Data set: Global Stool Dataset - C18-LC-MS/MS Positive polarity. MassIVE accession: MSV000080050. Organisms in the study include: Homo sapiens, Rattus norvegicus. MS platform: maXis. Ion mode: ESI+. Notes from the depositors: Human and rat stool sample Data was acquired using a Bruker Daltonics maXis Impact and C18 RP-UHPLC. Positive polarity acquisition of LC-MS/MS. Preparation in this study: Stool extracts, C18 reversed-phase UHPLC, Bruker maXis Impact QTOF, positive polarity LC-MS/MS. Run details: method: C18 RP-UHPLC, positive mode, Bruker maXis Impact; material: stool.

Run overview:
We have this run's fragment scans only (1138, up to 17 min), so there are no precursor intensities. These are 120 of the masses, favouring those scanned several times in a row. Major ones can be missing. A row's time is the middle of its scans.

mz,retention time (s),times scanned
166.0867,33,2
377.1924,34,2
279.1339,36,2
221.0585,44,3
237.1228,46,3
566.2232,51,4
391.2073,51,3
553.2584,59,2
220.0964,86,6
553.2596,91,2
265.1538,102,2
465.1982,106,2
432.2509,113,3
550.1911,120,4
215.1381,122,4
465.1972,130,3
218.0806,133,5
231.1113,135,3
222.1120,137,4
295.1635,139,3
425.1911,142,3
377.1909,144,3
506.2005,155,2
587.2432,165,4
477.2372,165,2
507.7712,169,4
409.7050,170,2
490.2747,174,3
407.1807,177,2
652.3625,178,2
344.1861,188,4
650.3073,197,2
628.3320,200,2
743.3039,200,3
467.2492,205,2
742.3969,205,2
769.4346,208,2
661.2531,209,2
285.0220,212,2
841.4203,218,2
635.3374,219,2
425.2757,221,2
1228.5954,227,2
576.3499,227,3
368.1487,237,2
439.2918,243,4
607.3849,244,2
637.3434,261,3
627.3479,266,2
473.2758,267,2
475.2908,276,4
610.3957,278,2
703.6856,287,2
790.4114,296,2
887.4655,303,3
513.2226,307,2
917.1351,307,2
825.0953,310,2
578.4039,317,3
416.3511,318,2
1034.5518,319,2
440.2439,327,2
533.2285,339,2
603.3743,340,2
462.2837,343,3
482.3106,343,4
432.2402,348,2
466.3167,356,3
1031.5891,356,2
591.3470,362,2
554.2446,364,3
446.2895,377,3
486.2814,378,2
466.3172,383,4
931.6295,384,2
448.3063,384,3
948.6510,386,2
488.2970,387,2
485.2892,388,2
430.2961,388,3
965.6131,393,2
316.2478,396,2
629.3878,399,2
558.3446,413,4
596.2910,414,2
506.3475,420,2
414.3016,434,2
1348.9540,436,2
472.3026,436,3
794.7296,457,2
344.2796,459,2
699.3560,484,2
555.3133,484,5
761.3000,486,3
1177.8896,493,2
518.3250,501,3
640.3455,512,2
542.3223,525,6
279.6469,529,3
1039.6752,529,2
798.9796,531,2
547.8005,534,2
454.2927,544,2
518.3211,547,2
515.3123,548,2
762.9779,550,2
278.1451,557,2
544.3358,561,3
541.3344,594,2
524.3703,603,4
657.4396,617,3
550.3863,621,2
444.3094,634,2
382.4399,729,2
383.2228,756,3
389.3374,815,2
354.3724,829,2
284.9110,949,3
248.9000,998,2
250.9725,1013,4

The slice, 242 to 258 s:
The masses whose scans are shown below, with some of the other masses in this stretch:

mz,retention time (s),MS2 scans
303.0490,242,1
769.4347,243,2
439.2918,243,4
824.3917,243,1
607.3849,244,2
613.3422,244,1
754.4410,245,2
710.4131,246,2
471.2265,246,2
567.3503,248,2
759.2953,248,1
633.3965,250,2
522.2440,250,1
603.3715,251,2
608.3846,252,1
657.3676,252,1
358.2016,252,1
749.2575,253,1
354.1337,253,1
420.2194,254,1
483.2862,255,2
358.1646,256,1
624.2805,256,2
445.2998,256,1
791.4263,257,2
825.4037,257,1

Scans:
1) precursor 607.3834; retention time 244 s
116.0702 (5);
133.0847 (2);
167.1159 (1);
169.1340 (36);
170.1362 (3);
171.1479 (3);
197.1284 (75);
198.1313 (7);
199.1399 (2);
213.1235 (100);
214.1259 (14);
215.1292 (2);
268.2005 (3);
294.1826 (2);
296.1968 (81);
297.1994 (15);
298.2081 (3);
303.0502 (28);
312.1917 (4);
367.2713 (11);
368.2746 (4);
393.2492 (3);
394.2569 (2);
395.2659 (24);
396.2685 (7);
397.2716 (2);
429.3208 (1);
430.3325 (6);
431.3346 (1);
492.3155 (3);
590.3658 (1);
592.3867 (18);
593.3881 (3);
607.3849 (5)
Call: Tentatively CC(C)C(NC(=O)C1CCCN1)C(=O)NC(C(=O)NC(C(=O)N1CCCC1C(=O)N1CCCC1C(=O)O)C(C)C)C(C)C or a related isomer (C30H50N6O7, [M+H]+). Estimated probability 0.63. Likely class: Polypeptides.
Peaks: 607.3849 C30H51N6O7+ (precursor); 430.3325 C27H44NO3+; 312.1917 C15H26N3O4+; 296.1968 C15H26N3O3+; 213.1235 C10H17N2O3+; 197.1284 C10H17N2O2+; 169.1340 C9H17N2O+; 116.0702 C5H10NO2+

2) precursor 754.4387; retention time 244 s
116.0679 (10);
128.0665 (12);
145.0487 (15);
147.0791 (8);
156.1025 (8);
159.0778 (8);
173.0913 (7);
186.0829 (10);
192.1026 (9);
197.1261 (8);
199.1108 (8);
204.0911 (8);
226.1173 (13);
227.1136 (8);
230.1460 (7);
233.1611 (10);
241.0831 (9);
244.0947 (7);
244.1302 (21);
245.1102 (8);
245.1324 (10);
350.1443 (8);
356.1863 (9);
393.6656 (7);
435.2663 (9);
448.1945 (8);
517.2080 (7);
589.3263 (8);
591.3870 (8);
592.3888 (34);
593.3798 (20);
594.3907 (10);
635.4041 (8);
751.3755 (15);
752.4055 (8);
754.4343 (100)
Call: Precursor loses C6H10O5 to 592.3888. Fragments with one fitting formula: 156.1025 C8H14NO2+.

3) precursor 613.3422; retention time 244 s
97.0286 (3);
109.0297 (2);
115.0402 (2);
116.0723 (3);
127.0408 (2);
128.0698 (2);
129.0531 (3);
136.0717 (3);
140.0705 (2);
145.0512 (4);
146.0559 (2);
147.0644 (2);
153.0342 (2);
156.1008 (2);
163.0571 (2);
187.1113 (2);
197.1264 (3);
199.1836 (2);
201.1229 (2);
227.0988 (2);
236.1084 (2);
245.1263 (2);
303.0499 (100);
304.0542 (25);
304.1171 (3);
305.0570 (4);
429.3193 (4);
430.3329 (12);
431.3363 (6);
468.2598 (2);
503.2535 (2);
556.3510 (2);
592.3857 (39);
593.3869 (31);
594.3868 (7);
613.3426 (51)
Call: Best ion formula, uncertain: C26H54NaO14+. Another ion of the same compound would help confirm this.

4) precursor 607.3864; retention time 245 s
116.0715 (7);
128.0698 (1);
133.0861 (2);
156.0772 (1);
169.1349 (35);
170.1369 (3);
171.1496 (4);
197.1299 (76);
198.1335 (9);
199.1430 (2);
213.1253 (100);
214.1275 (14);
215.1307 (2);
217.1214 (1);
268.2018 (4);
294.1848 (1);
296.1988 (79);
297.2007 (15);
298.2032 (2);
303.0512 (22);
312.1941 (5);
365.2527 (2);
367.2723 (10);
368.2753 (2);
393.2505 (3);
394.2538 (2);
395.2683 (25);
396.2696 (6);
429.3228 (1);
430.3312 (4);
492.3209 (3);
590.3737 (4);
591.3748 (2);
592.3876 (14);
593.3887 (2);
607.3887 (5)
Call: Tentatively CC(C)C(NC(=O)C1CCCN1)C(=O)NC(C(=O)NC(C(=O)N1CCCC1C(=O)N1CCCC1C(=O)O)C(C)C)C(C)C or a related isomer (C30H50N6O7, [M+H]+). Estimated probability 0.63. Likely class: Polypeptides.
Peaks: 395.2683 C25H35N2O2+; 312.1941 C20H26NO2+; 213.1253 C13H15N3+•; 116.0715 C5H10NO2+

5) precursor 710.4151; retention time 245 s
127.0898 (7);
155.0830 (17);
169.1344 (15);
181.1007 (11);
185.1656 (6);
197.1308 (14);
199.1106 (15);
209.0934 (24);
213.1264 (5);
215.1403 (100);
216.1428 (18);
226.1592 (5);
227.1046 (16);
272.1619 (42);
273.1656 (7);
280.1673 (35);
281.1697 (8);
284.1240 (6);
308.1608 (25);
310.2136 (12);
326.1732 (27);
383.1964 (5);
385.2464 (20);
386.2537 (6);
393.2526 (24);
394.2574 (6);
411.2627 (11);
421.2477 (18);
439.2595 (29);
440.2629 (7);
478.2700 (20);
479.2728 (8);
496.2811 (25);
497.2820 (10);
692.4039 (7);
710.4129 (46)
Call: Tentatively CC(C)CC(NC(=O)C(NC(=O)C1CCCN1C(=O)C(N)CCC(=O)O)C(C)C)C(=O)NCC(=O)N1CCCC1C(=O)NC(C(=O)O)C(C)C or a related isomer (C33H55N7O10, [M+H]+). Estimated probability 0.66. Likely class: Polypeptides.
Peaks: 710.4129 C33H56N7O10+ (precursor); 421.2477 C23H35NO6+•; 411.2627 C25H35N2O3+; 393.2526 C25H33N2O2+; 226.1592 C16H20N+; 215.1403 C13H17N3+•; 213.1264 C15H17O+; 209.0934 C13H11N3+•; 199.1106 C14H15O+; 197.1308 C15H17+; 185.1656 C10H21N2O+; 181.1007 C14H13+; 169.1344 C9H17N2O+

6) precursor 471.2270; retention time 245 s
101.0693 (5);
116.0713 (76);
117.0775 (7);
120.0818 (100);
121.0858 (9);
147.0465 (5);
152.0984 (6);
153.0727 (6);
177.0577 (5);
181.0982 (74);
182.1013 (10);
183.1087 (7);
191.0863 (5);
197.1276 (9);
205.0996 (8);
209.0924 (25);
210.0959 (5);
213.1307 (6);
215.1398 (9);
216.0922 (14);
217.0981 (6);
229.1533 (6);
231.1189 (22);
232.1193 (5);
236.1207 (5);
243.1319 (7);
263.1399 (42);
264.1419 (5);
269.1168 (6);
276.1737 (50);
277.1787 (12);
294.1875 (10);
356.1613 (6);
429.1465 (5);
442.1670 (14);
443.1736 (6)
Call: C24H31N4O6+; most likely C24H30N4O6 as [M+H]+. No structure assigned.

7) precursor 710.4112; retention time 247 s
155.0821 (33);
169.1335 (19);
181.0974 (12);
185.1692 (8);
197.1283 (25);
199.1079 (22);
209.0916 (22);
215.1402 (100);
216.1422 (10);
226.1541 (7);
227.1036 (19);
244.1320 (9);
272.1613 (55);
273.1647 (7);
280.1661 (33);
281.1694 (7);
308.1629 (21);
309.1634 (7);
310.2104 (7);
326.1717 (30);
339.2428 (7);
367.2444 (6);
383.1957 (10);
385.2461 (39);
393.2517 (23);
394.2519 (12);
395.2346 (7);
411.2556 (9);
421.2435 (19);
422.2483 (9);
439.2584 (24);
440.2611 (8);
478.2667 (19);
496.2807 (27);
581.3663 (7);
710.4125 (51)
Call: Tentatively CC(C)CC(NC(=O)C(NC(=O)C1CCCN1C(=O)C(N)CCC(=O)O)C(C)C)C(=O)NCC(=O)N1CCCC1C(=O)NC(C(=O)O)C(C)C or a related isomer (C33H55N7O10, [M+H]+). Estimated probability 0.65. Likely class: Polypeptides.
Peaks: 710.4125 C33H56N7O10+ (precursor); 439.2584 C26H35N2O4+; 395.2346 C24H31N2O3+; 394.2519 C17H36N3O7+; 339.2428 C22H31N2O+; 280.1661 C14H22N3O3+; 244.1320 C15H18NO2+; 226.1541 C11H20N3O2+; 215.1402 C13H17N3+•; 209.0916 C10H13N2O3+; 199.1079 C9H15N2O3+; 197.1283 C10H17N2O2+; 181.0974 C9H13N2O2+; 169.1335 C9H17N2O+; 155.0821 C7H11N2O2+

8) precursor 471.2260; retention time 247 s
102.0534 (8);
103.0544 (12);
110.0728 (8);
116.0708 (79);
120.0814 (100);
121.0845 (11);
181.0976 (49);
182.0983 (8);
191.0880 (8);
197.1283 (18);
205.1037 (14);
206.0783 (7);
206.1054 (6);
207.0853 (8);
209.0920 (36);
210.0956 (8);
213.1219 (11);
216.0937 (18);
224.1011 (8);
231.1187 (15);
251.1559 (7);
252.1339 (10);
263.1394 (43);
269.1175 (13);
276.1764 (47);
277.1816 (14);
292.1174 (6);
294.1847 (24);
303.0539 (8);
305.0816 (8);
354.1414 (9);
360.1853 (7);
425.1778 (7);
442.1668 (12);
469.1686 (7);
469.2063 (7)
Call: C24H31N4O6+; most likely C24H30N4O6 as [M+H]+. No structure assigned. This scan alone may not settle the call. Estimated probability 0.91.
Peaks: 354.1414 C19H20N3O4+; 294.1847 C20H24NO+; 292.1174 C15H18NO5+; 269.1175 C17H17O3+; 263.1394 C14H19N2O3+; 252.1339 C12H18N3O3+; 224.1011 C10H14N3O3+; 216.0937 C17H12+•; 213.1219 C10H17N2O3+; 209.0920 C10H13N2O3+; 207.0853 C8H15O6+; 197.1283 C10H17N2O2+; 181.0976 C9H13N2O2+; 120.0814 C8H10N+; 116.0708 C5H10NO2+; 103.0544 C8H7+

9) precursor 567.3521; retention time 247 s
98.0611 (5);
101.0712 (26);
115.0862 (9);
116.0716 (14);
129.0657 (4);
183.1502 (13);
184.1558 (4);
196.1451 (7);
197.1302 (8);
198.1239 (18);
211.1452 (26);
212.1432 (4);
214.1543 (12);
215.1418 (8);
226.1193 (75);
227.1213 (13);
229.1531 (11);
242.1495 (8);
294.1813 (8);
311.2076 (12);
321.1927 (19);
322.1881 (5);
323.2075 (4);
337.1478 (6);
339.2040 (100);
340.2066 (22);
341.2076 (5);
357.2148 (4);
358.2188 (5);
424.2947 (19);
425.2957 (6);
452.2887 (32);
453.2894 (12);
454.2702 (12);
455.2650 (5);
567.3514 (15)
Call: C27H47N6O7+; most likely C27H46N6O7 as [M+H]+. No structure assigned. Estimated probability 0.95. Likely class: Polypeptides.
Peaks: 567.3514 C27H47N6O7+ (precursor); 455.2650 C25H35N4O4+; 454.2702 C26H36N3O4+; 424.2947 C26H38N3O2+; 294.1813 C15H24N3O3+; 242.1495 C11H20N3O3+; 229.1531 C11H21N2O3+; 215.1418 C15H19O+; 214.1543 C10H20N3O2+; 212.1432 C15H18N+; 211.1452 C11H19N2O2+; 198.1239 C9H16N3O2+; 129.0657 C5H9N2O2+; 115.0862 C5H11N2O+; 101.0712 C4H9N2O+

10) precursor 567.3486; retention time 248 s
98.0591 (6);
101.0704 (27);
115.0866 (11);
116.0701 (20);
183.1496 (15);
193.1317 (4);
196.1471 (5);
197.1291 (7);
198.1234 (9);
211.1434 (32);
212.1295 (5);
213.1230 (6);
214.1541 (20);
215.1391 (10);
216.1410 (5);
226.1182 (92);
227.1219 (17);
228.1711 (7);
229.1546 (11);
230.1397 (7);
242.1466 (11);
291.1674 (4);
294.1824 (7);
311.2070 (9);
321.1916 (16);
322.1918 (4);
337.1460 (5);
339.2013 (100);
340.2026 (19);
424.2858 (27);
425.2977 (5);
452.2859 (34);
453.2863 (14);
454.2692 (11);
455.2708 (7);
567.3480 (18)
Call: C27H47N6O7+; most likely C27H46N6O7 as [M+H]+. No structure assigned. Estimated probability 0.95. Likely class: Polypeptides.
Peaks: 567.3480 C27H47N6O7+ (precursor); 455.2708 C23H39N2O7+; 454.2692 C26H36N3O4+; 452.2859 C22H38N5O5+; 339.2013 C16H27N4O4+; 337.1460 C10H21N6O7+; 242.1466 C6H20N5O5+; 229.1546 C11H21N2O3+; 228.1711 C11H22N3O2+; 226.1182 C10H16N3O3+; 215.1391 C10H19N2O3+; 214.1541 C10H20N3O2+; 213.1230 C10H17N2O3+; 211.1434 C11H19N2O2+; 198.1234 C9H16N3O2+; 197.1291 C10H17N2O2+; 183.1496 C10H19N2O+; 116.0701 C5H10NO2+; 115.0866 C5H11N2O+; 101.0704 C4H9N2O+; 98.0591 C5H8NO+

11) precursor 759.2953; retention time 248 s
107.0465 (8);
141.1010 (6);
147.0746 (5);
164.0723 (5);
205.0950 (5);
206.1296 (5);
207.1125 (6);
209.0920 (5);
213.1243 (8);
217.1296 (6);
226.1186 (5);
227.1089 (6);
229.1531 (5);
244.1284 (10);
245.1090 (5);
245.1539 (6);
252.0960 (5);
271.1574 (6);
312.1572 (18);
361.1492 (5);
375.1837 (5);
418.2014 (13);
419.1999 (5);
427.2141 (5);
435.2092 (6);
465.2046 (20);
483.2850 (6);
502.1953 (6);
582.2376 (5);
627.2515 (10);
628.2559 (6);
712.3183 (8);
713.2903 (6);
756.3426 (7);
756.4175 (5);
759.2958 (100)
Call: Precursor loses CH2O2 to 713.2903, C5H8O4 to 627.2515.

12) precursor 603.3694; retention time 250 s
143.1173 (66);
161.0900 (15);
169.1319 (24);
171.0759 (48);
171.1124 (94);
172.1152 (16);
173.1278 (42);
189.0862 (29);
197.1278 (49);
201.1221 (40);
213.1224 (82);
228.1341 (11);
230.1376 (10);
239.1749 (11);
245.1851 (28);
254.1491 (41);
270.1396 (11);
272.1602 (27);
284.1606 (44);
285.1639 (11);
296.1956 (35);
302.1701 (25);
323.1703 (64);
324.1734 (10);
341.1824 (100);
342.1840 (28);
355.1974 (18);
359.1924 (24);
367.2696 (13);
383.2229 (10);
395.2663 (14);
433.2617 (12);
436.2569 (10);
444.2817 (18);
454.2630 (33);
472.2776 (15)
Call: C27H51N6O9+; most likely C27H50N6O9 as [M+H]+. No structure assigned. Estimated probability 0.95. Likely class: Carboxylic acids and derivatives.
Peaks: 454.2630 C21H36N5O6+; 436.2569 C23H36N2O6+•; 359.1924 C15H27N4O6+; 302.1701 C13H24N3O5+; 296.1956 C15H26N3O3+; 284.1606 C13H22N3O4+; 272.1602 C12H22N3O4+; 270.1396 C7H20N5O6+; 254.1491 C12H20N3O3+; 245.1851 C12H25N2O3+; 239.1749 C13H23N2O2+; 230.1376 C11H20NO4+; 228.1341 C10H18N3O3+; 213.1224 C10H17N2O3+; 201.1221 C9H17N2O3+; 197.1278 C10H17N2O2+; 189.0862 C7H13N2O4+; 173.1278 C8H17N2O2+; 171.1124 C8H15N2O2+; 171.0759 C7H11N2O3+; 143.1173 C7H15N2O+

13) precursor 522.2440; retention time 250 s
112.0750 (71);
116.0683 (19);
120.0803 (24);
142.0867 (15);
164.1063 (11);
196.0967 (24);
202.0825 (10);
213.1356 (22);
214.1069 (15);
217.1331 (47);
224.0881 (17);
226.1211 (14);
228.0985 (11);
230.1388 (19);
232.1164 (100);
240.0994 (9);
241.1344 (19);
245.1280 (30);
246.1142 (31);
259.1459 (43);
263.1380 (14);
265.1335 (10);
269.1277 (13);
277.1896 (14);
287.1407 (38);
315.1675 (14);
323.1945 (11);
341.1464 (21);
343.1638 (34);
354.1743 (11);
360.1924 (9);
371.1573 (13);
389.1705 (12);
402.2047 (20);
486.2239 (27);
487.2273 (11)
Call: C25H36N3O9+; most likely C25H35N3O9 as [M+H]+. No structure assigned. Estimated probability 0.86.
Peaks: 486.2239 C25H32N3O7+; 402.2047 C23H30O6+•; 389.1705 C20H25N2O6+; 360.1924 C19H26N3O4+; 354.1743 C14H28NO9+; 343.1638 C19H23N2O4+; 323.1945 C17H27N2O4+; 277.1896 C16H25N2O2+; 269.1277 C16H17N2O2+; 265.1335 C17H17N2O+; 263.1380 C14H19N2O3+; 259.1459 C20H19+; 246.1142 C17H14N2+•; 245.1280 C14H17N2O2+; 241.1344 C15H17N2O+; 232.1164 C10H18NO5+; 230.1388 C11H20NO4+; 226.1211 C15H16NO+; 224.0881 C6H14N3O6+; 217.1331 C13H17N2O+; 214.1069 C10H16NO4+; 202.0825 C7H12N3O4+; 196.0967 C10H14NO3+; 164.1063 C10H14NO+; 142.0867 C7H12NO2+; 120.0803 C8H10N+; 112.0750 C6H10NO+
Structure candidates for C25H35N3O9 [M+H]+, most likely first: O=C(CN1CCCC1C(=O)NC(Cc1ccccc1)C(=O)N1CCCC1C(=O)O)C(O)C(O)C(O)CO (in silico) (16%); not listed (84%)

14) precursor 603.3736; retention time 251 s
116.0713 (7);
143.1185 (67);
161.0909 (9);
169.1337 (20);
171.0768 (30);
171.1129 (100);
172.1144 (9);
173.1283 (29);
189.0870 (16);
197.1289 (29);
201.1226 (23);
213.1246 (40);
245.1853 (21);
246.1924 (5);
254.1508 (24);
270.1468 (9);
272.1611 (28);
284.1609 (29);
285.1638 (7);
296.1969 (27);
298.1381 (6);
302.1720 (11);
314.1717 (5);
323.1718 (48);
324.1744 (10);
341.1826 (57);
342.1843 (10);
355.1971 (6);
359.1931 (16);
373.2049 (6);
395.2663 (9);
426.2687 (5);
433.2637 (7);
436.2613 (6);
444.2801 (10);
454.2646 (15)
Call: C27H51N6O9+; most likely C27H50N6O9 as [M+H]+. No structure assigned. Estimated probability 0.95. Likely class: Carboxylic acids and derivatives.
Peaks: 454.2646 C21H36N5O6+; 444.2801 C20H38N5O6+; 436.2613 C19H38N3O8+; 359.1931 C15H27N4O6+; 298.1381 C13H20N3O5+; 296.1969 C15H26N3O3+; 284.1609 C13H22N3O4+; 272.1611 C12H22N3O4+; 246.1924 C10H24N5O2+; 245.1853 C12H25N2O3+; 213.1246 C13H15N3+•; 201.1226 C9H17N2O3+; 197.1289 C10H17N2O2+; 173.1283 C8H17N2O2+; 171.1129 C8H15N2O2+; 171.0768 C7H11N2O3+; 169.1337 C9H17N2O+; 161.0909 C6H13N2O3+; 143.1185 C7H15N2O+; 116.0713 C5H10NO2+

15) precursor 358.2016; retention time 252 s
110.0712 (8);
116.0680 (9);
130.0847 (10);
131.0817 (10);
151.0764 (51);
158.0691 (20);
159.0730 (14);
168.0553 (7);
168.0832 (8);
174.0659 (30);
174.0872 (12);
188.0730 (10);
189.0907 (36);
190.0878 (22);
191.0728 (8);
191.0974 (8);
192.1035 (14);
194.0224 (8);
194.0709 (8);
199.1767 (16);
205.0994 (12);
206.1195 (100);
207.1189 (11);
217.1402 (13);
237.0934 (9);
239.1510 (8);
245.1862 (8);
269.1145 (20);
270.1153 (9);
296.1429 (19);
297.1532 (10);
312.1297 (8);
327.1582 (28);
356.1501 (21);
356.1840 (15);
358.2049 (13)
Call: Precursor loses CH5N to 327.1582.

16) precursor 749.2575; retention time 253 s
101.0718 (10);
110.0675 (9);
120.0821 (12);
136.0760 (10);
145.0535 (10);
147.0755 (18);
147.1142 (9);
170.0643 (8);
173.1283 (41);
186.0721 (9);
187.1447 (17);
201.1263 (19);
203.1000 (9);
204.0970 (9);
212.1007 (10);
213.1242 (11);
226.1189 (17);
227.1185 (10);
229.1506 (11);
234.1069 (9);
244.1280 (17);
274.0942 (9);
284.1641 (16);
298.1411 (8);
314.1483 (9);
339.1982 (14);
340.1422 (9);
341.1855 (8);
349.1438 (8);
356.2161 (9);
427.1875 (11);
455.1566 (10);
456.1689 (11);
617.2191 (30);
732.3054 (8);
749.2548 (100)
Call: Fragments with one fitting formula: 147.0755 C5H11N2O3+, 136.0760 C8H10NO+, 101.0718 C4H9N2O+. Commonly read as 136.0760 (tyrosine immonium), though other structures fit.

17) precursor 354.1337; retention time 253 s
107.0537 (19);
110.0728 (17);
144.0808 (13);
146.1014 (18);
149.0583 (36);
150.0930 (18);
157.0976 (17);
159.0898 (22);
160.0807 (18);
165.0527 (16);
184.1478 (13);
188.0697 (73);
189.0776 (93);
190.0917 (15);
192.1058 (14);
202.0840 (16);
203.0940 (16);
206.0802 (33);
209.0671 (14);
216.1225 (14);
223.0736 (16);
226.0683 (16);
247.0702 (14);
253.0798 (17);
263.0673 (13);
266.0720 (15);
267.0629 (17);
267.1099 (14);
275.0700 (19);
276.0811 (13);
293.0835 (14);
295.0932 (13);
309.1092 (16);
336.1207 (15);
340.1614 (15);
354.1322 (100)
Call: Composition C20H20NO5+; not identified further. Estimated probability 1.00.
Peaks: 354.1322 C20H20NO5+ (precursor); 336.1207 C20H18NO4+; 309.1092 C19H17O4+; 275.0700 C18H11O3+; 267.0629 C16H11O4+; 223.0736 C15H11O2+; 209.0671 C10H11NO4+•; 206.0802 C11H12NO3+; 203.0940 C12H13NO2+•; 189.0776 C11H11NO2+•; 188.0697 C11H10NO2+; 149.0583 C9H9O2+; 144.0808 C10H10N+

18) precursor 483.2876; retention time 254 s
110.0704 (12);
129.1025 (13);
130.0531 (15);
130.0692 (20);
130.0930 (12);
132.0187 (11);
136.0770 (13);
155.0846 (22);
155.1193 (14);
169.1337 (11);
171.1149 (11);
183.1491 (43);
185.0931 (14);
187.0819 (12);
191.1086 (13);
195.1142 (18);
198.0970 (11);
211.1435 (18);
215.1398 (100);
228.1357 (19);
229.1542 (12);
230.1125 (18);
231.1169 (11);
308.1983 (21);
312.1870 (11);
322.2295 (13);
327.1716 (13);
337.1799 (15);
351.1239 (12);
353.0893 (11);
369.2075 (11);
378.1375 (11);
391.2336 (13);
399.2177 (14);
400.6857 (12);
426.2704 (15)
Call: Fragments with one fitting formula: 129.1025 C6H13N2O+, 110.0704 C5H8N3+.

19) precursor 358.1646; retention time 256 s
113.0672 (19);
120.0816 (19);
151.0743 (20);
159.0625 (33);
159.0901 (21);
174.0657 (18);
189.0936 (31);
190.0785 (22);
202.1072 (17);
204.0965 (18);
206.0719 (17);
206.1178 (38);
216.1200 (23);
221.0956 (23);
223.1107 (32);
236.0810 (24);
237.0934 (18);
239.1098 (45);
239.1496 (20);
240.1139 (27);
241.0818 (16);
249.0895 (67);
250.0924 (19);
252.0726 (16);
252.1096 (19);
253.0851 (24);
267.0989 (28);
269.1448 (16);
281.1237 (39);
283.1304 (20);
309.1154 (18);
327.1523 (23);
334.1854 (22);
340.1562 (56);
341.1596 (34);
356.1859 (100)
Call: Best ion formula, uncertain: C20H24NO5+.

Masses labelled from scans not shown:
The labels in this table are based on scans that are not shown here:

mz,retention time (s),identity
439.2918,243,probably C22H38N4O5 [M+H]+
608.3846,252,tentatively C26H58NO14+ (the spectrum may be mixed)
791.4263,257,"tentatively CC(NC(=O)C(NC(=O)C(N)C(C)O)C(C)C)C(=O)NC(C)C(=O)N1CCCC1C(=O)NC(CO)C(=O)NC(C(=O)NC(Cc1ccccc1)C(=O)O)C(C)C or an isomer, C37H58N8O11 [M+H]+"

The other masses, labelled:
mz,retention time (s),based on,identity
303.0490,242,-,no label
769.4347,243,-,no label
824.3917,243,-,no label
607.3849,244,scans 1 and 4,"tentatively CC(C)C(NC(=O)C1CCCN1)C(=O)NC(C(=O)NC(C(=O)N1CCCC1C(=O)N1CCCC1C(=O)O)C(C)C)C(C)C or an isomer, C30H50N6O7 [M+H]+"
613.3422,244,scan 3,tentatively C26H54NaO14+
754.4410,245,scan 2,no label
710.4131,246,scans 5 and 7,"tentatively CC(C)CC(NC(=O)C(NC(=O)C1CCCN1C(=O)C(N)CCC(=O)O)C(C)C)C(=O)NCC(=O)N1CCCC1C(=O)NC(C(=O)O)C(C)C or an isomer, C33H55N7O10 [M+H]+"
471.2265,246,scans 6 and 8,probably C24H30N4O6 [M+H]+
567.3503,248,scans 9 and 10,probably C27H46N6O7 [M+H]+
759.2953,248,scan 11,no label
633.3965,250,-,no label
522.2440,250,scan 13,probably C25H35N3O9 [M+H]+
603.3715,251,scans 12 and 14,probably C27H50N6O9 [M+H]+
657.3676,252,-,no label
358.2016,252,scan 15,no label
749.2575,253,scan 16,no label
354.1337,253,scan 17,C20H20NO5+
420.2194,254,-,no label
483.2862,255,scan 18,no label
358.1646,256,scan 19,tentatively C20H24NO5+
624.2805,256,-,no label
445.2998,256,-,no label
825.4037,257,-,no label